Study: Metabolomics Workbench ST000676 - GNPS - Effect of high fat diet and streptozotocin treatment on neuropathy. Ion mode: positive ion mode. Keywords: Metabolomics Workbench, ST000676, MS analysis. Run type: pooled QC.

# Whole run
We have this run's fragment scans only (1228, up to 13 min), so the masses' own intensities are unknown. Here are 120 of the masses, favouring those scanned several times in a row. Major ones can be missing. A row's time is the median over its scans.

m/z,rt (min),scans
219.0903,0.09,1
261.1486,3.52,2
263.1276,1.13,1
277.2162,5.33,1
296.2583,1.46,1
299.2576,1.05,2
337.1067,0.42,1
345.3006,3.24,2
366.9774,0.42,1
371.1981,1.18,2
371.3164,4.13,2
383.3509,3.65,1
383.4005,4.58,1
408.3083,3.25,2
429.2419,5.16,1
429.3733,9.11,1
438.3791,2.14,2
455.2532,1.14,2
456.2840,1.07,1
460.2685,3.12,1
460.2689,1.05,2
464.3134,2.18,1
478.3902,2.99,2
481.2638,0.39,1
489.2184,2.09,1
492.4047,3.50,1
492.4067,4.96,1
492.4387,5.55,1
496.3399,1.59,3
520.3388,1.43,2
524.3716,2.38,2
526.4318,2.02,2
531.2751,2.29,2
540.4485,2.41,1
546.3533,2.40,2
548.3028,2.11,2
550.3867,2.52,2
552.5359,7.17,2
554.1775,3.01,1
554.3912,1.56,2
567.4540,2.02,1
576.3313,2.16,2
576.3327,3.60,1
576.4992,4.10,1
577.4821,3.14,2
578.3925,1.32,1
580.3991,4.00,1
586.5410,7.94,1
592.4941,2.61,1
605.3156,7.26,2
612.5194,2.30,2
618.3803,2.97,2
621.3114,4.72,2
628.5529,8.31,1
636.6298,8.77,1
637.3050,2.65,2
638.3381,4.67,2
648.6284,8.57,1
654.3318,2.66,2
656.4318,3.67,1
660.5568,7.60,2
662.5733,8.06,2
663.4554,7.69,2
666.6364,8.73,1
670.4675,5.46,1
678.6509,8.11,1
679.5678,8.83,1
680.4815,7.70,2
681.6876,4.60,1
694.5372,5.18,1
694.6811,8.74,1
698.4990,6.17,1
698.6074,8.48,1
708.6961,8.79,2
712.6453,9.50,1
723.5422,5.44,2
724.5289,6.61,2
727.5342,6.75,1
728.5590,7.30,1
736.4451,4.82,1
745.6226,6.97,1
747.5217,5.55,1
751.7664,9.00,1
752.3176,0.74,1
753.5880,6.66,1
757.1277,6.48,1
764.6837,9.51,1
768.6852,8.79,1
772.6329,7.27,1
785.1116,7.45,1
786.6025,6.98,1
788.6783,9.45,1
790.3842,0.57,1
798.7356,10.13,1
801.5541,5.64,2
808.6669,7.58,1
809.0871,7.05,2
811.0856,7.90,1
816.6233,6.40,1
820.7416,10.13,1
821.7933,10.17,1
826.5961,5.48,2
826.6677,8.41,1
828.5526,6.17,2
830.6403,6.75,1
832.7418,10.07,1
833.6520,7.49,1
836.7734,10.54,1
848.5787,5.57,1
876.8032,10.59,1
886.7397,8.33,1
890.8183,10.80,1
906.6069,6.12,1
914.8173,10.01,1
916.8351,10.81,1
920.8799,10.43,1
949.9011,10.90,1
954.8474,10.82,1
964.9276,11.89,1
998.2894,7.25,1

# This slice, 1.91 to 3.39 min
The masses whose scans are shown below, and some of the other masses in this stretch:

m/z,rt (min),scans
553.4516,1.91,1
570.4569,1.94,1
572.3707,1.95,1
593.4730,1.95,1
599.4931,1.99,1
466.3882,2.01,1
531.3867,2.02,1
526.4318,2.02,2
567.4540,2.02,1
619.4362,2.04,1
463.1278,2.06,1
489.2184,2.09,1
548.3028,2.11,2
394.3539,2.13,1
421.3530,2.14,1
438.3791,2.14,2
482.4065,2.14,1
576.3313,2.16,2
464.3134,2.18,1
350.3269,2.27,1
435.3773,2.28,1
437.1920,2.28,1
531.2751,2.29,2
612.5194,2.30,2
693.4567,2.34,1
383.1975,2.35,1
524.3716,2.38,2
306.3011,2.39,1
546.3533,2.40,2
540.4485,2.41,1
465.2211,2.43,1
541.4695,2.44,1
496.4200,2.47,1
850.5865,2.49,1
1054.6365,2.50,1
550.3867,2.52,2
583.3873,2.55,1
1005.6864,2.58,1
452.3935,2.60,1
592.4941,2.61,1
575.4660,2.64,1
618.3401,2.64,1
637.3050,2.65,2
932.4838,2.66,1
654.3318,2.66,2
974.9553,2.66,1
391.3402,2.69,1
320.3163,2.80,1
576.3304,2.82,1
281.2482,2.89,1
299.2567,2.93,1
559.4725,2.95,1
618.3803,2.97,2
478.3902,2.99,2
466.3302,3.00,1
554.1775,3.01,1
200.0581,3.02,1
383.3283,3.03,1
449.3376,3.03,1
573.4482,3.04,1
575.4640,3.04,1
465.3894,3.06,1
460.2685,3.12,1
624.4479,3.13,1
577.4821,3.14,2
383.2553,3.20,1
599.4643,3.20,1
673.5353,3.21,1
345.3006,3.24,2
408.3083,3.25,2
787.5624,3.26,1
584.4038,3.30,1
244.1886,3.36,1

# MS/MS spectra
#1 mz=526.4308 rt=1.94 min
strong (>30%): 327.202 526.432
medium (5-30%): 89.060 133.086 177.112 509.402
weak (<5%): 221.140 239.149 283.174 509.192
C27H60NO8+; most likely C27H56O8 as [M+NH4]+. No structure assigned. Estimated probability 0.92. Likely class: Organooxygen compounds.
Peak assignments: 327.202 C14H31O8+ | 509.402 C27H57O8+ (NH3 lost) | 526.432 C27H60NO8+ (precursor)

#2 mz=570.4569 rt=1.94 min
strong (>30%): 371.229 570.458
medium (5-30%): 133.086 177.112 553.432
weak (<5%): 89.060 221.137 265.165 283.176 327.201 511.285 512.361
C29H64NO9+; most likely C29H60O9 as [M+NH4]+. No structure assigned. Estimated probability 0.96. Likely class: Organooxygen compounds.
Peak assignments: 89.060 C4H9O2+ | 133.086 C6H13O3+ | 177.112 C8H17O4+ | 283.176 C12H27O7+ | 327.201 C14H31O8+ | 371.229 C16H35O9+ | 553.432 C29H61O9+ (NH3 lost) | 570.458 C29H64NO9+ (precursor)
Candidates for C29H60O9 [M+NH4]+, with the chance of each: CCCCCCCCCCCC(C)OCCOCCOCCOCCOCCOCCOCCOCCO (23%) | CCCCCCCCCCCCCOCCOCCOCCOCCOCCOCCOCCOCCO (6%) | CCCCCCC(CCCCCC)OCCOCCOCCOCCOCCOCCOCCOCCO (in silico) (3%) | not listed (68%)

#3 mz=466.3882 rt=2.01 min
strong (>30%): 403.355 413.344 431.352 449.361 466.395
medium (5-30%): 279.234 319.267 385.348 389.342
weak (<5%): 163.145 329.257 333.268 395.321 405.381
A weak lead: FA 28:4;O2, C28H48O4, [M+NH4]+. Estimated probability 0.58.
Peak assignments: 385.348 C27H45O+ | 389.342 C26H45O2+ (C2H7NO2 lost) | 403.355 C27H47O2+ (CH5NO2 lost) | 413.344 C28H45O2+ (2 H2O + NH3 lost) | 431.352 C28H47O3+ (H2O + NH3 lost) | 449.361 C28H49O4+ (NH3 lost) | 466.395 C28H52NO4+ (precursor)

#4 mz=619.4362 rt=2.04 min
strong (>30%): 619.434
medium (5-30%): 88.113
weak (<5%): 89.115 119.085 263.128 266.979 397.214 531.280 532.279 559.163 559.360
Small ions: 119.085 C9H11+, 88.113 C5H14N+.

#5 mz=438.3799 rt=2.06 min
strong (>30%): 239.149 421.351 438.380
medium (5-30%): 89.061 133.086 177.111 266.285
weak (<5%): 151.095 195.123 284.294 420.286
C23H52NO6+; most likely C23H48O6 as [M+NH4]+. No structure assigned. Estimated probability 0.98. Likely class: Organooxygen compounds.
Peak assignments: 239.149 C10H23O6+ | 421.351 C23H49O6+ (NH3 lost) | 438.380 C23H52NO6+ (precursor)
Candidates for C23H48O6 [M+NH4]+, with the chance of each: 2-[2-[2-[2-(2-tridecoxyethoxy)ethoxy]ethoxy]ethoxy]ethanol, CCCCCCCCCCCCCOCCOCCOCCOCCOCCO (20%) | CCCCCCCCCCCC(C)OCCOCCOCCOCCOCCO (in silico) (8%) | CC(C)CC(C)CCCC(C)CCOCCOCCOCCOCCOCCO (3%) | not listed (69%)

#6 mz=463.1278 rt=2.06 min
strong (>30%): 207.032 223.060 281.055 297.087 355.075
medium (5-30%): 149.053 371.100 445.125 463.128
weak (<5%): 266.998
Reads as siloxane background ion. Estimated probability 0.95.

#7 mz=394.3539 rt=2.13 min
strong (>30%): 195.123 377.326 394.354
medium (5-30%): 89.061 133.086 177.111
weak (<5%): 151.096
C21H48NO5+; most likely C21H44O5 as [M+NH4]+. No structure assigned. Estimated probability 0.95. Likely class: Organooxygen compounds.
Peak assignments: 195.123 C8H19O5+ | 377.326 C21H45O5+ (NH3 lost) | 394.354 C21H48NO5+ (precursor)
Candidates for C21H44O5 [M+NH4]+, with the chance of each: 2-[2-[2-(2-tridecoxyethoxy)ethoxy]ethoxy]ethanol, CCCCCCCCCCCCCOCCOCCOCCOCCO (26%) | 2-[2-[2-[2-(11-methyldodecoxy)ethoxy]ethoxy]ethoxy]ethanol, CC(C)CCCCCCCCCCOCCOCCOCCOCCO (3%) | not listed (71%)

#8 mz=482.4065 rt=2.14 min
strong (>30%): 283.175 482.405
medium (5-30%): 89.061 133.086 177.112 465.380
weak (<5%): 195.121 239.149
C25H56NO7+; most likely C25H52O7 as [M+NH4]+. No structure assigned. Estimated probability 0.94. Likely class: Organooxygen compounds.
Peak assignments: 283.175 C12H27O7+ | 465.380 C25H53O7+ (NH3 lost) | 482.405 C25H56NO7+ (precursor)
Candidates for C25H52O7 [M+NH4]+, with the chance of each: CCCCCCCCCCCCCOCCOCCOCCOCCOCCOCCO (22%) | CCCCCCCCCCCC(C)OCCOCCOCCOCCOCCOCCO (in silico) (10%) | not listed (68%)

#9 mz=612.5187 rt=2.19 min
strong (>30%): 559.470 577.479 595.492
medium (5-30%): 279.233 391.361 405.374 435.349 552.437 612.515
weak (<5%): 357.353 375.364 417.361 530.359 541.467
Ion formula probably C36H70NO6+. This ion alone may not settle the call. Estimated probability 0.64.
Peak assignments: 279.233 C18H31O2+ | 405.374 C27H49O2+ | 559.470 C36H63O4+ (2 H2O + NH3 lost) | 595.492 C36H67O6+ (NH3 lost) | 612.515 C36H70NO6+ (precursor)

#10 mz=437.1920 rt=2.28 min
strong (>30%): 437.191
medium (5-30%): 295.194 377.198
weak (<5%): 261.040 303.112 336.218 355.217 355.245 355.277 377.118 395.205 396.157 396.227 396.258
Formula candidates: C21H29N2O8+, score 0.24.

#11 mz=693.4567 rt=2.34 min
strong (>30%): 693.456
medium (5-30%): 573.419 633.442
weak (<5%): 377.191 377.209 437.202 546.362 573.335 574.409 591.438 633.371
Ion formula probably C34H70KO11+. This ion alone may not settle the call.

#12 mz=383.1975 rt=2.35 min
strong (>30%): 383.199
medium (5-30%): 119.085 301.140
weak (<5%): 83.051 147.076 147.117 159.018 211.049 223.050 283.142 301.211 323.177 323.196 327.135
Losses from the precursor: C4H8 to 327.135, C2H4O2 to 323.177. Small ions: 147.117 C11H15+, 147.076 C5H11N2O3+, 119.085 C9H11+.

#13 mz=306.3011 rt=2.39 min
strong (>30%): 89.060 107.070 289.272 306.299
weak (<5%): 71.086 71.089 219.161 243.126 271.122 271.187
Small ions: 107.070 C4H11O3+, 89.060 C4H9O2+.

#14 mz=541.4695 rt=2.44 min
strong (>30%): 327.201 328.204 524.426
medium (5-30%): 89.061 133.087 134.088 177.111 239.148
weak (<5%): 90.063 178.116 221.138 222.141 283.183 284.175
Small ions: 133.087 C6H13O3+, 89.061 C4H9O2+.

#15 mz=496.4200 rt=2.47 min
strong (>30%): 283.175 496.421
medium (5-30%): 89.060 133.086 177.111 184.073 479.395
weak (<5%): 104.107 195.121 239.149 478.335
C26H58NO7+; most likely C26H54O7 as [M+NH4]+. No structure assigned. Estimated probability 0.99. Likely class: Organooxygen compounds.
Peak assignments: 283.175 C12H27O7+ | 479.395 C26H55O7+ (NH3 lost) | 496.421 C26H58NO7+ (precursor)

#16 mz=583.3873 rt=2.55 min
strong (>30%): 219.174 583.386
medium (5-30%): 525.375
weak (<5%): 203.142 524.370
Ion formula probably C33H51N4O5+. Estimated probability 0.57.
Peak assignments: 219.174 C15H23O+ | 583.386 C33H51N4O5+ (precursor)
Candidates for C33H47N3O5 [M+NH4]+, with the chance of each: CC(C)(C)c1cc(Cn2c(=O)[nH]c(=O)n(Cc3cc(C(C)(C)C)c(O)c(C(C)(C)C)c3)c2=O)cc(C(C)(C)C)c1O (46%) | not listed (54%)

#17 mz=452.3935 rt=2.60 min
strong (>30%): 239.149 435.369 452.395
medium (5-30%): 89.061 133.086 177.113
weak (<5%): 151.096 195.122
C24H54NO6+; most likely C24H50O6 as [M+NH4]+. No structure assigned. Estimated probability 0.98. Likely class: Organooxygen compounds.
Peak assignments: 239.149 C10H23O6+ | 435.369 C24H51O6+ (NH3 lost) | 452.395 C24H54NO6+ (precursor)
Candidates for C24H50O6 [M+NH4]+, with the chance of each: CCCCCCCCCCCCCCOCCOCCOCCOCCOCCO (43%) | CCCCCCCCCCCCC(C)OCCOCCOCCOCCOCCO (in silico) (5%) | not listed (52%)

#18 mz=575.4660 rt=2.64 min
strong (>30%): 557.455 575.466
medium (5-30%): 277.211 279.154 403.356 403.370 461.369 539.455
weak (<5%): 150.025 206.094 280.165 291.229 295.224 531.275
Ion formula probably C36H63O5+. This ion alone may not settle the call. Estimated probability 0.63.
Peak assignments: 403.356 C27H47O2+ | 557.455 C36H61O4+ (H2O lost) | 575.466 C36H63O5+ (precursor)

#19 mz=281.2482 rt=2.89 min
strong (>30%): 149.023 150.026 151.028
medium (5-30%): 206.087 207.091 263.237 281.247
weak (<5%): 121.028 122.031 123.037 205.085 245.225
Ion formula probably C18H33O2+. This ion alone may not settle the call. Much of the strong signal is not assigned to this ion.

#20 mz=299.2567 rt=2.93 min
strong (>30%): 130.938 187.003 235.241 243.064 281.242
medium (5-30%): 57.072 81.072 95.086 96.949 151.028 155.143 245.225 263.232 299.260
Composition C18H35O3+; not identified further. A better scan would help confirm this.

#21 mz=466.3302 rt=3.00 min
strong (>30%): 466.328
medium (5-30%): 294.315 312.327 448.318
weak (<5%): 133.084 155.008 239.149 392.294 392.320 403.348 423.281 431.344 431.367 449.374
C23H49NO6P+; most likely C23H48NO6P as [M+H]+. No structure assigned. Estimated probability 0.97. Likely class: Glycerophospholipids.
Peak assignments: 294.315 C20H40N+ | 312.327 C20H42NO+ | 392.294 C20H43NO4P+ (C3H6O2 lost) | 448.318 C23H47NO5P+ (H2O lost) | 466.328 C23H49NO6P+ (precursor)

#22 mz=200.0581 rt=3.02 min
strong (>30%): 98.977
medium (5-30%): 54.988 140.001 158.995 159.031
Probably not a sample metabolite as such: calcium adduct ion, CaC7H14NO3+. Estimated probability 0.58.

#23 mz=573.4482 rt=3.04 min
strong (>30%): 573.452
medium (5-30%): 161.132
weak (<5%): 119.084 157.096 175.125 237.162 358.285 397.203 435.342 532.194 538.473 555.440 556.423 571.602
Losses from the precursor: NH3 to 556.423, H2O to 555.440. Small ions: 161.132 C12H17+.

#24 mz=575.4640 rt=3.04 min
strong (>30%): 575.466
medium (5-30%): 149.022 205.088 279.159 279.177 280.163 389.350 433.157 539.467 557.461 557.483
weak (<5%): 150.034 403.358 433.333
Ion formula probably C36H63O5+. A better scan would help confirm this.

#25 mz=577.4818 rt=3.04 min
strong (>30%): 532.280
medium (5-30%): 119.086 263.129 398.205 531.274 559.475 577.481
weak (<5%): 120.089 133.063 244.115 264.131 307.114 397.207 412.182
Ion formula probably C36H65O5+. A better scan would help confirm this.

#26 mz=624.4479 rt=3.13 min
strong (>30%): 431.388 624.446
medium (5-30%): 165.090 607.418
C35H62NO8+; most likely C35H58O8 as [M+NH4]+. No structure assigned. Estimated probability 1.00. Likely class: Prenol lipids.
Peak assignments: 165.090 C10H13O2+ | 431.388 C29H51O2+ | 607.418 C35H59O8+ (NH3 lost) | 624.446 C35H62NO8+ (precursor)
Candidates for C35H58O8 [M+NH4]+, with the chance of each: Cc1c(C)c2c(c(C)c1OC1OC(C(=O)O)C(O)C(O)C1O)CCC(C)(CCCC(C)CCCC(C)CCCC(C)C)O2 (in silico) (23%) | not listed (77%)

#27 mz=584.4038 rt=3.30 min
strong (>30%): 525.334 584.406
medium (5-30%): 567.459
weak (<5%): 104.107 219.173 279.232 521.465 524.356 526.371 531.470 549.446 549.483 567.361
Ion formula probably C30H60NNaO6P+. This ion alone may not settle the call. Estimated probability 0.63.
Peak assignments: 104.107 C5H14NO+ | 525.334 C27H51NaO6P+ (C3H9N lost) | 584.406 C30H60NNaO6P+ (precursor)

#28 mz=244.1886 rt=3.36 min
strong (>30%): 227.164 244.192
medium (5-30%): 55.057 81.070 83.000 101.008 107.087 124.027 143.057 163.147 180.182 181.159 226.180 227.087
No annotation.

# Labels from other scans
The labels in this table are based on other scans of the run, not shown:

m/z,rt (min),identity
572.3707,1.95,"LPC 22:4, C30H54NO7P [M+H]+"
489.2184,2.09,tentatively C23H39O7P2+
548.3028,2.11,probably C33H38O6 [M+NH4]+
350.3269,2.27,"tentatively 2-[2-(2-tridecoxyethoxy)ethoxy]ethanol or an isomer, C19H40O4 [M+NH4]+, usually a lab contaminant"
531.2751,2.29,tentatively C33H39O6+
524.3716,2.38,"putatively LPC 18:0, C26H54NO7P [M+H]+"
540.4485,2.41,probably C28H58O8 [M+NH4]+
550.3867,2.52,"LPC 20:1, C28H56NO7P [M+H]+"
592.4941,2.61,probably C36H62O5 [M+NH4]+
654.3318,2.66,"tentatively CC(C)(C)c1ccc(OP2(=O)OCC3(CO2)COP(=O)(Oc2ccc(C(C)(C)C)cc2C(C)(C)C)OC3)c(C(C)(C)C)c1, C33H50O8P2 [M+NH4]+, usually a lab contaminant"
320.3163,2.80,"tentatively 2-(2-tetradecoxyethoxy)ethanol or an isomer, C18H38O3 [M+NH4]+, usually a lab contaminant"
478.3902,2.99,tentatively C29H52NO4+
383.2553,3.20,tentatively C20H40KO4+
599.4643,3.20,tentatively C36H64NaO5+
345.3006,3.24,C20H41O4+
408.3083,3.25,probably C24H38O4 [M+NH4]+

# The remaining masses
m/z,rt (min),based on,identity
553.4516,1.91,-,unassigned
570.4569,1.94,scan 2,"probably C29H60O9 [M+NH4]+, in a PEG-type series, so probably a contaminant"
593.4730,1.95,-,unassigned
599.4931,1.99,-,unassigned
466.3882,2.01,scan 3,"tentatively FA 28:4;O2, C28H48O4 [M+NH4]+"
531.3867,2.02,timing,"probably [M+Na]+ of the molecule that gives 526.4318 (C27H56O8), in a PEG-type series, so probably a contaminant"
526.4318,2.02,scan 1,"probably C27H56O8 [M+NH4]+, in a PEG-type series, so probably a contaminant"
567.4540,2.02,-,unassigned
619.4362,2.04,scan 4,unassigned
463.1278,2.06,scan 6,probably a siloxane background ion
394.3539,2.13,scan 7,"probably C21H44O5 [M+NH4]+, in a PEG-type series, so probably a contaminant"
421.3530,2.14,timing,"probably [M+H]+ of the molecule that gives 438.3791 (C23H48O6), in a PEG-type series, so probably a contaminant"
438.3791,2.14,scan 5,"probably C23H48O6 [M+NH4]+, in a PEG-type series, so probably a contaminant"
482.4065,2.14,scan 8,"probably C25H52O7 [M+NH4]+, in a PEG-type series, so probably a contaminant"
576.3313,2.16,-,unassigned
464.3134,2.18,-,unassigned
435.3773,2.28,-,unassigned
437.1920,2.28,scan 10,unassigned
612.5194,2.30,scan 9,tentatively C36H70NO6+
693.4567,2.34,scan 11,tentatively C34H70KO11+
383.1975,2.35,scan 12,unassigned
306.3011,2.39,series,"probably an ethoxylated polymer, in a series with steps of C2H4O"
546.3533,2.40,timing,probably [M+Na]+ of the molecule that gives 524.3716 (putatively LPC 18:0)
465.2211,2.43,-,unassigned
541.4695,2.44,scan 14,unassigned
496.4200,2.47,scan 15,"probably C26H54O7 [M+NH4]+, in a PEG-type series, so probably a contaminant"
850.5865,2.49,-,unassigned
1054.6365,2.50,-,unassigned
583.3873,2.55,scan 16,tentatively C33H51N4O5+
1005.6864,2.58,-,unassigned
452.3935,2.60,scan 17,"probably C24H50O6 [M+NH4]+, in a PEG-type series, so probably a contaminant"
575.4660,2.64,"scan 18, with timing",probably [M+H]+ of the molecule that gives 592.4941 (C36H62O5)
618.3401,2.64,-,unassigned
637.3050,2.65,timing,"probably [M+H]+ of the molecule that gives 654.3318 (C33H50O8P2), usually a lab contaminant"
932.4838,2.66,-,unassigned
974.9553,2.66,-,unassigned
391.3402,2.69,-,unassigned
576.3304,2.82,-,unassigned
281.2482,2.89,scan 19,tentatively C18H33O2+ (the spectrum may be mixed)
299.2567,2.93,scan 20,probably C18H35O3+
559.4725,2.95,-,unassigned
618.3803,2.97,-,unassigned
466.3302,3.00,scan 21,probably C23H48NO6P [M+H]+
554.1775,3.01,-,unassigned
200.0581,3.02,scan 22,probably a calcium adduct ion
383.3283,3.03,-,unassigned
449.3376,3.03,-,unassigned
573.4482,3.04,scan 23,unassigned
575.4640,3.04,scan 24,tentatively C36H63O5+
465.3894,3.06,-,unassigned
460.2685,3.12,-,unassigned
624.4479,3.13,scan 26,probably C35H58O8 [M+NH4]+
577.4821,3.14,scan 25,tentatively C36H65O5+
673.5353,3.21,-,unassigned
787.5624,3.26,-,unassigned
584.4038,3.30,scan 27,tentatively C30H60NNaO6P+
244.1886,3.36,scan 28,unassigned

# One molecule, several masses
- At 2.02 min, 2 masses probably come from one molecule, C27H56O8, in a PEG-type series, so probably a contaminant: 526.4318 [M+NH4]+ and 531.3867 [M+Na]+.
- At 2.14 min, 2 masses probably come from one molecule, C23H48O6, in a PEG-type series, so probably a contaminant: 438.3791 [M+NH4]+ and 421.3530 [M+H]+.
- At 2.38 min, 2 masses probably come from one molecule, putatively LPC 18:0 (C26H54NO7P): 524.3716 [M+H]+ and 546.3533 [M+Na]+.
- At 2.61 min, 2 masses probably come from one molecule, C36H62O5: 592.4941 [M+NH4]+ and 575.4660 [M+H]+.
- At 2.66 min, 2 masses probably come from one molecule, tentatively CC(C)(C)c1ccc(OP2(=O)OCC3(CO2)COP(=O)(Oc2ccc(C(C)(C)C)cc2C(C)(C)C)OC3)c(C(C)(C)C)c1 (C33H50O8P2), usually a lab contaminant: 654.3318 [M+NH4]+ and 637.3050 [M+H]+.